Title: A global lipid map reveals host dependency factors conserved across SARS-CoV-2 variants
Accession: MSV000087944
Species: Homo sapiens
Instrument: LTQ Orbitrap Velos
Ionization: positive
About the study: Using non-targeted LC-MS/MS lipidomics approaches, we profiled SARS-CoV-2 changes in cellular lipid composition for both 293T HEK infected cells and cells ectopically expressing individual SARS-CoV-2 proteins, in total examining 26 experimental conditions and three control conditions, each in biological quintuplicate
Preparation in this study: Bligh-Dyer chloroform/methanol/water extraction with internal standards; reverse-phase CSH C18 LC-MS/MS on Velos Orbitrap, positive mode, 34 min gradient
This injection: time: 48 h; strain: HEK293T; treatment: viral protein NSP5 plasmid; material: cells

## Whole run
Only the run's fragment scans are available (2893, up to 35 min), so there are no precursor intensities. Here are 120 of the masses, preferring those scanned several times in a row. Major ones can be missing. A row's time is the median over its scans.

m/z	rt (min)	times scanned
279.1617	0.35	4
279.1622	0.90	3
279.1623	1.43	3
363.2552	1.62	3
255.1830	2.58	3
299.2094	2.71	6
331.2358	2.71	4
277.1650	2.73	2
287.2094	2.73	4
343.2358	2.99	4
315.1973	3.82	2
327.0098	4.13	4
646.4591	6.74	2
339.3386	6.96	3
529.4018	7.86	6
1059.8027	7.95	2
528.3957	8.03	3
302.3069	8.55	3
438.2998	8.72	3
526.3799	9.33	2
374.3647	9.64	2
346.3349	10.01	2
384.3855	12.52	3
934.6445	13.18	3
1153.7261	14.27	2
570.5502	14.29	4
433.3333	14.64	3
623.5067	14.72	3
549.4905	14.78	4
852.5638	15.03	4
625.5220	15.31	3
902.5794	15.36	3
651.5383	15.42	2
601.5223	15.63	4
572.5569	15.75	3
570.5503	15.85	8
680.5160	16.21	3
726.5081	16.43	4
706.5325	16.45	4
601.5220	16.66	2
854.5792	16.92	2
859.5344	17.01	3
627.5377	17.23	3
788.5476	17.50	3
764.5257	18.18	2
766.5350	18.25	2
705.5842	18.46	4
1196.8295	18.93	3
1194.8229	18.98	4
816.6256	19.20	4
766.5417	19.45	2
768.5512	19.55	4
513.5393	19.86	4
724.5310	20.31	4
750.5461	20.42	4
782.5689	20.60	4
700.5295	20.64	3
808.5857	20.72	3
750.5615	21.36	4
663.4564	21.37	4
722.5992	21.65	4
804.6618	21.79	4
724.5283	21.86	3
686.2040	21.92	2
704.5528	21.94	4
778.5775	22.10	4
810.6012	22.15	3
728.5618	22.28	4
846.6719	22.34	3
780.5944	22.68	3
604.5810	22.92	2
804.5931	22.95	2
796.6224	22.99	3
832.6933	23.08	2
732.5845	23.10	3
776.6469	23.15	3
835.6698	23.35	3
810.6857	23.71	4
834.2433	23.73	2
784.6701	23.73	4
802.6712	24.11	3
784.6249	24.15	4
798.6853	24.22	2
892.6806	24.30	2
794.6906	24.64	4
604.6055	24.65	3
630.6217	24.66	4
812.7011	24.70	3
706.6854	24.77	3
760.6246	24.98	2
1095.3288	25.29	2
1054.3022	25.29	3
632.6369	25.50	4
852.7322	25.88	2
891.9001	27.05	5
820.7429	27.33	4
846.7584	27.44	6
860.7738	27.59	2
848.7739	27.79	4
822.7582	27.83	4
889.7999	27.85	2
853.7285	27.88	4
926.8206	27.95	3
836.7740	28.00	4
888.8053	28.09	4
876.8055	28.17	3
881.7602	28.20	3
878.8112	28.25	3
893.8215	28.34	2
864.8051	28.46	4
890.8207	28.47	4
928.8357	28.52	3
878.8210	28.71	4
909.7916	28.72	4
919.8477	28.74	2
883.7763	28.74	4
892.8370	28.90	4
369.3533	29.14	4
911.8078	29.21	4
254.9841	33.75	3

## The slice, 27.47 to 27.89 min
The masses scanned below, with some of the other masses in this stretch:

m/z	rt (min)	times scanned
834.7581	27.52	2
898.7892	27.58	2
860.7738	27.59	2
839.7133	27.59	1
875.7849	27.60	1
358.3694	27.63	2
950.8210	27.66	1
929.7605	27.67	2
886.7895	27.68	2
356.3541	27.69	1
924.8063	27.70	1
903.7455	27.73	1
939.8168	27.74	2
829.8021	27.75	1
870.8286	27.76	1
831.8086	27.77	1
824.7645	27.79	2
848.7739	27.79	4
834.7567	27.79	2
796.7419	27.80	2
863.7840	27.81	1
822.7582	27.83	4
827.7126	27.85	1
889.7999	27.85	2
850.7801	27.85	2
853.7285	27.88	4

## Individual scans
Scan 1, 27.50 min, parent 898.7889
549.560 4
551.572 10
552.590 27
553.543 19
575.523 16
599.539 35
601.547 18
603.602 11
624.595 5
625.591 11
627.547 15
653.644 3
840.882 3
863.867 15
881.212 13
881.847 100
Tentative composition C57H104NO6+.

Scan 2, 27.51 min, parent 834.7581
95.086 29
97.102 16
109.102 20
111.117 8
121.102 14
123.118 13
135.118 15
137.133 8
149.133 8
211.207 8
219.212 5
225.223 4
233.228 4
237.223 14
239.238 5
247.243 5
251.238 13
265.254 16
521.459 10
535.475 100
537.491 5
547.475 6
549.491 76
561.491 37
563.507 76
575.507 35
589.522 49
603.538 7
Lipid: TG 49:2 (C52H96O6, [M+NH4]+).
Annotated peaks: 95.086: C7H11+; 97.102: C7H13+; 109.102: C8H13+; 111.117: C8H15+; 121.102: C9H13+; 123.118: C9H15+; 135.118: C10H15+; 137.133: C10H17+; 149.133: C11H17+; 211.207: C14H27O+; 219.212: C16H27+; 233.228: C17H29+; 237.223: C16H29O+; 239.238: C16H31O+; 247.243: C18H31+; 251.238: C17H31O+; 265.254: C18H33O+; 521.459: C33H61O4+; 535.475: C34H63O4+; 537.491: C34H65O4+; 547.475: C35H63O4+; 549.491: C35H65O4+; 561.491: C36H65O4+; 563.507: C36H67O4+; 575.507: C37H67O4+; 589.522: C38H69O4+; 603.538: C39H71O4+

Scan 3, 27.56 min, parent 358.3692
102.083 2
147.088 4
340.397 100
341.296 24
Ion formula C22H48NO2+; adduct and structure open. Some main peaks are unassigned, so the spectrum may be mixed.

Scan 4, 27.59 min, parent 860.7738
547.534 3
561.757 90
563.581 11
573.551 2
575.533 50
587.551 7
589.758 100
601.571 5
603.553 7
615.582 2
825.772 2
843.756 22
Tentative composition C54H102NO6+. Some main peaks are unassigned, so the spectrum may be mixed.

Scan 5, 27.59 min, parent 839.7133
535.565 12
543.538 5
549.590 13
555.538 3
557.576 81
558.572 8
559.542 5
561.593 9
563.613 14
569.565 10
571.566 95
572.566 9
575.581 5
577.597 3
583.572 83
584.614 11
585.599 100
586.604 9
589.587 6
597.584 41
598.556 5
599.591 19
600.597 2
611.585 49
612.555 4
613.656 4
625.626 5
Comes out with scan 2, and together they fit one molecule, C52H96O6, as [M+NH4]+ there and [M+Na]+ here. That would make the ion C52H96NaO6+.

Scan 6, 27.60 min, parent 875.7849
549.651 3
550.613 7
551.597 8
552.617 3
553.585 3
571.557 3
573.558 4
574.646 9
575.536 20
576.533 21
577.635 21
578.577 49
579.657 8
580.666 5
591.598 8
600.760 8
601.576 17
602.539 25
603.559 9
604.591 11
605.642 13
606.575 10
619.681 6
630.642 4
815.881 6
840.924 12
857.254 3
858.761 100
Tentative composition C54H103N2O6+. This ion alone may not settle the call. Estimated probability 0.89.
Annotated peaks: 579.657: C39H83N2+; 602.539: C35H72NO6+; 603.559: C36H75O6+; 858.761: C54H100NO6+ loss of NH3

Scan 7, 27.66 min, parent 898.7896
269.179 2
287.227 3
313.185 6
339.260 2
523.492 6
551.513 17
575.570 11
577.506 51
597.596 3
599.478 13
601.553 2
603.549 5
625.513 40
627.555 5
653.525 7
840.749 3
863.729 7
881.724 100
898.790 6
Tentative composition C57H104NO6+. A better scan would help confirm this. Some main peaks are unassigned, so the spectrum may be mixed.

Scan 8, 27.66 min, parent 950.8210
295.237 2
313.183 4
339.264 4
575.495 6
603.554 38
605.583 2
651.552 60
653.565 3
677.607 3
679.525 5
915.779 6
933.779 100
Tentative composition C61H108NO6+. A better scan would help confirm this.

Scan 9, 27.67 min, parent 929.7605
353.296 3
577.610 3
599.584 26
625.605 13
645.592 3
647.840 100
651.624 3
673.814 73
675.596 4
Ion formula C59H102NaO6+; adduct and structure open. A better scan would help confirm this. Some main peaks are unassigned, so the spectrum may be mixed.

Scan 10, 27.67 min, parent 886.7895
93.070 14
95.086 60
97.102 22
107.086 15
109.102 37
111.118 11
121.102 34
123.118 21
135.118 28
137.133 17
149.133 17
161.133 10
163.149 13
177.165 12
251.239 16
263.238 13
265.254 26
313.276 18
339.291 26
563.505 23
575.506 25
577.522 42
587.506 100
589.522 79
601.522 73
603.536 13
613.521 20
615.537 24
[M+NH4]+ of TG 53:4, C56H100O6 (rule-based lipid annotation).
Annotated peaks: 93.070: C7H9+; 95.086: C7H11+; 97.102: C7H13+; 107.086: C8H11+; 109.102: C8H13+; 111.118: C8H15+; 121.102: C9H13+; 123.118: C9H15+; 135.118: C10H15+; 137.133: C10H17+; 149.133: C11H17+; 161.133: C12H17+; 163.149: C12H19+; 177.165: C13H21+; 251.239: C17H31O+; 263.238: C18H31O+; 265.254: C18H33O+; 313.276: C19H37O3+; 339.291: C21H39O3+; 563.505: C36H67O4+; 575.506: C37H67O4+; 577.522: C37H69O4+; 587.506: C38H67O4+; 589.522: C38H69O4+; 601.522: C39H69O4+; 603.536: C39H71O4+; 613.521: C40H69O4+; 615.537: C40H71O4+

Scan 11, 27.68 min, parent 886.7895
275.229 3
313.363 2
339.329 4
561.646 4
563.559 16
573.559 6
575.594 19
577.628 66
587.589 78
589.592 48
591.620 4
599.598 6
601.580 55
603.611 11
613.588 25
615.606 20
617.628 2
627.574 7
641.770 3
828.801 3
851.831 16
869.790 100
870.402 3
Ion formula C56H104NO6+; adduct and structure open.

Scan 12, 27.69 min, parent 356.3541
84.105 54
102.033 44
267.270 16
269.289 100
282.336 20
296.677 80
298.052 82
Tentative composition C22H46NO2+. Some main peaks are unassigned, so the spectrum may be mixed.

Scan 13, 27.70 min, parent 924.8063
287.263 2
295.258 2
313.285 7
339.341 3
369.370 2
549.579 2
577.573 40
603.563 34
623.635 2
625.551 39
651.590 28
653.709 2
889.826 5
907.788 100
Ion formula C59H106NO6+; adduct and structure open. A better scan would help confirm this.

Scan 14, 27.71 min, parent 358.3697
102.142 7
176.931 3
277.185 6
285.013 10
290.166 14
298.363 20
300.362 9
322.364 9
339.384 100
Tentative composition C22H48NO2+. Some main peaks are unassigned, so the spectrum may be mixed.

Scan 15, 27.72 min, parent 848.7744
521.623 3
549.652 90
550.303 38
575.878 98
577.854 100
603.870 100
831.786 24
Tentative composition C53H102NO6+. A better scan would help confirm this. Some main peaks are unassigned, so the spectrum may be mixed.

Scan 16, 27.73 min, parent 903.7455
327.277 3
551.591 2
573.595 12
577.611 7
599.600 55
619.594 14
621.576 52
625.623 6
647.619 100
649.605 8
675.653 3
Ion formula C57H100NaO6+; adduct and structure open. A better scan would help confirm this.

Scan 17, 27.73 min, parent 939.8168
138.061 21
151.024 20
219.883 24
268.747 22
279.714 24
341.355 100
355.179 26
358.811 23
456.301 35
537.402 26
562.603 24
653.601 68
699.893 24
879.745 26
Tentative composition C59H107N2O6+. This ion alone may not settle the call. Estimated probability 0.76.
Annotated peaks: 151.024: C4H7O6+; 341.355: C21H45N2O+; 355.179: C21H25NO4+•; 456.301: C27H40N2O4+•; 653.601: C43H77N2O2+; 879.745: C57H99O6+ loss of C2H8N2

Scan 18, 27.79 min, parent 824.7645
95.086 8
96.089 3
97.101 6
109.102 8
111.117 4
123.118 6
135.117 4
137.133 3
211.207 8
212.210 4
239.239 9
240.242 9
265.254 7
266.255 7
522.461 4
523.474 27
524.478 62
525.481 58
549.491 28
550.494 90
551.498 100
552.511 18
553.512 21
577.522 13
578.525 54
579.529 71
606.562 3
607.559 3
Tentative composition C51H100NO6+. The selected precursor is its M+2 isotope peak.

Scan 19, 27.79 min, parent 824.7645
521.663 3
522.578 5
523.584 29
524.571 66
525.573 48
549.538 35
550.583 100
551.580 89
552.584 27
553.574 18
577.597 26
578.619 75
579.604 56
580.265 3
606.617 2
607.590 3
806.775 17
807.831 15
Tentative composition C51H100NO6+. The selected precursor is its M+2 isotope peak.

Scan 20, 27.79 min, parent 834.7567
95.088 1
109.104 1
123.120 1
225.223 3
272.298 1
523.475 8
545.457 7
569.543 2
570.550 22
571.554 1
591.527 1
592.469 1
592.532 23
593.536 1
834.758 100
Tentative composition C52H100NO6+. A better scan would help confirm this. Estimated probability 0.76.
Annotated peaks: 225.223: C15H29O+; 523.475: C33H63O4+; 570.550: C35H72NO4+; 592.532: C37H70NO4+; 834.758: precursor

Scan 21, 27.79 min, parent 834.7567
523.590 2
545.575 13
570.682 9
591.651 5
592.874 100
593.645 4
Tentative composition C52H100NO6+. A better scan would help confirm this. Some main peaks are unassigned, so the spectrum may be mixed.

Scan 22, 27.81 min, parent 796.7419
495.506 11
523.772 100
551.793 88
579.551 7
Tentative composition C49H98NO6+. Some main peaks are unassigned, so the spectrum may be mixed.

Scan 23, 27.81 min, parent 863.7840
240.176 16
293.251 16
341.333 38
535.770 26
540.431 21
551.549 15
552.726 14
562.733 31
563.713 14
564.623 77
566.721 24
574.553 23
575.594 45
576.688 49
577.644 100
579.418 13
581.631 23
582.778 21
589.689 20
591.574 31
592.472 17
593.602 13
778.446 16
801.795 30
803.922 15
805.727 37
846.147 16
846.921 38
Tentative composition C53H103N2O6+. This ion alone may not settle the call.

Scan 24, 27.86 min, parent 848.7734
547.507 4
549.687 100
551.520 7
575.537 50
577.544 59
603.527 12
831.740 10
Tentative composition C53H102NO6+.

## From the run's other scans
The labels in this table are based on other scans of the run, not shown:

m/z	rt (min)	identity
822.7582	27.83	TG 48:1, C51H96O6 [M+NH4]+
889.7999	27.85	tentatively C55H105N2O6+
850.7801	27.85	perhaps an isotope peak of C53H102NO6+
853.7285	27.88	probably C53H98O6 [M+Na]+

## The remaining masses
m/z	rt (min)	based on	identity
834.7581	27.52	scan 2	TG 49:2, C52H96O6 [M+NH4]+
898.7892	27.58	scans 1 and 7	tentatively C57H104NO6+
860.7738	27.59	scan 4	tentatively C54H102NO6+ (the spectrum may be mixed)
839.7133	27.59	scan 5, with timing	probably [M+Na]+ of the molecule that gives 834.7581 (TG 49:2)
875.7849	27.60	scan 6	tentatively C54H103N2O6+
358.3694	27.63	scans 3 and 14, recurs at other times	probably C22H48NO2+ (the spectrum may be mixed) (perhaps background, or a peak's tail)
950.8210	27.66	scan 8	tentatively C61H108NO6+
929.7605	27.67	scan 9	probably C59H102NaO6+ (the spectrum may be mixed)
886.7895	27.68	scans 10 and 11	TG 53:4, C56H100O6 [M+NH4]+
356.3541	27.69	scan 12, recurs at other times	tentatively C22H46NO2+ (the spectrum may be mixed) (perhaps background, or a peak's tail)
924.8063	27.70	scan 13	probably C59H106NO6+
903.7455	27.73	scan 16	probably C57H100NaO6+
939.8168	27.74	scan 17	tentatively C59H107N2O6+
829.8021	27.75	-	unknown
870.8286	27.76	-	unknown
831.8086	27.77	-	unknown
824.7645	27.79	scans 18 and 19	perhaps an isotope peak of C51H100NO6+
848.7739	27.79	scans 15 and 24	tentatively C53H102NO6+ (the spectrum may be mixed)
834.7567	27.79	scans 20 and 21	tentatively C52H100NO6+
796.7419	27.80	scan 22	tentatively C49H98NO6+ (the spectrum may be mixed)
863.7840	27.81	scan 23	tentatively C53H103N2O6+
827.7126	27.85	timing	probably [M+Na]+ of the molecule that gives 822.7582 (TG 48:1)

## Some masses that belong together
- At 27.52 min, 2 masses probably come from one molecule, TG 49:2 (C52H96O6): 834.7581 [M+NH4]+ and 839.7133 [M+Na]+.
- At 27.83 min, 2 masses probably come from one molecule, TG 48:1 (C51H96O6): 822.7582 [M+NH4]+ and 827.7126 [M+Na]+.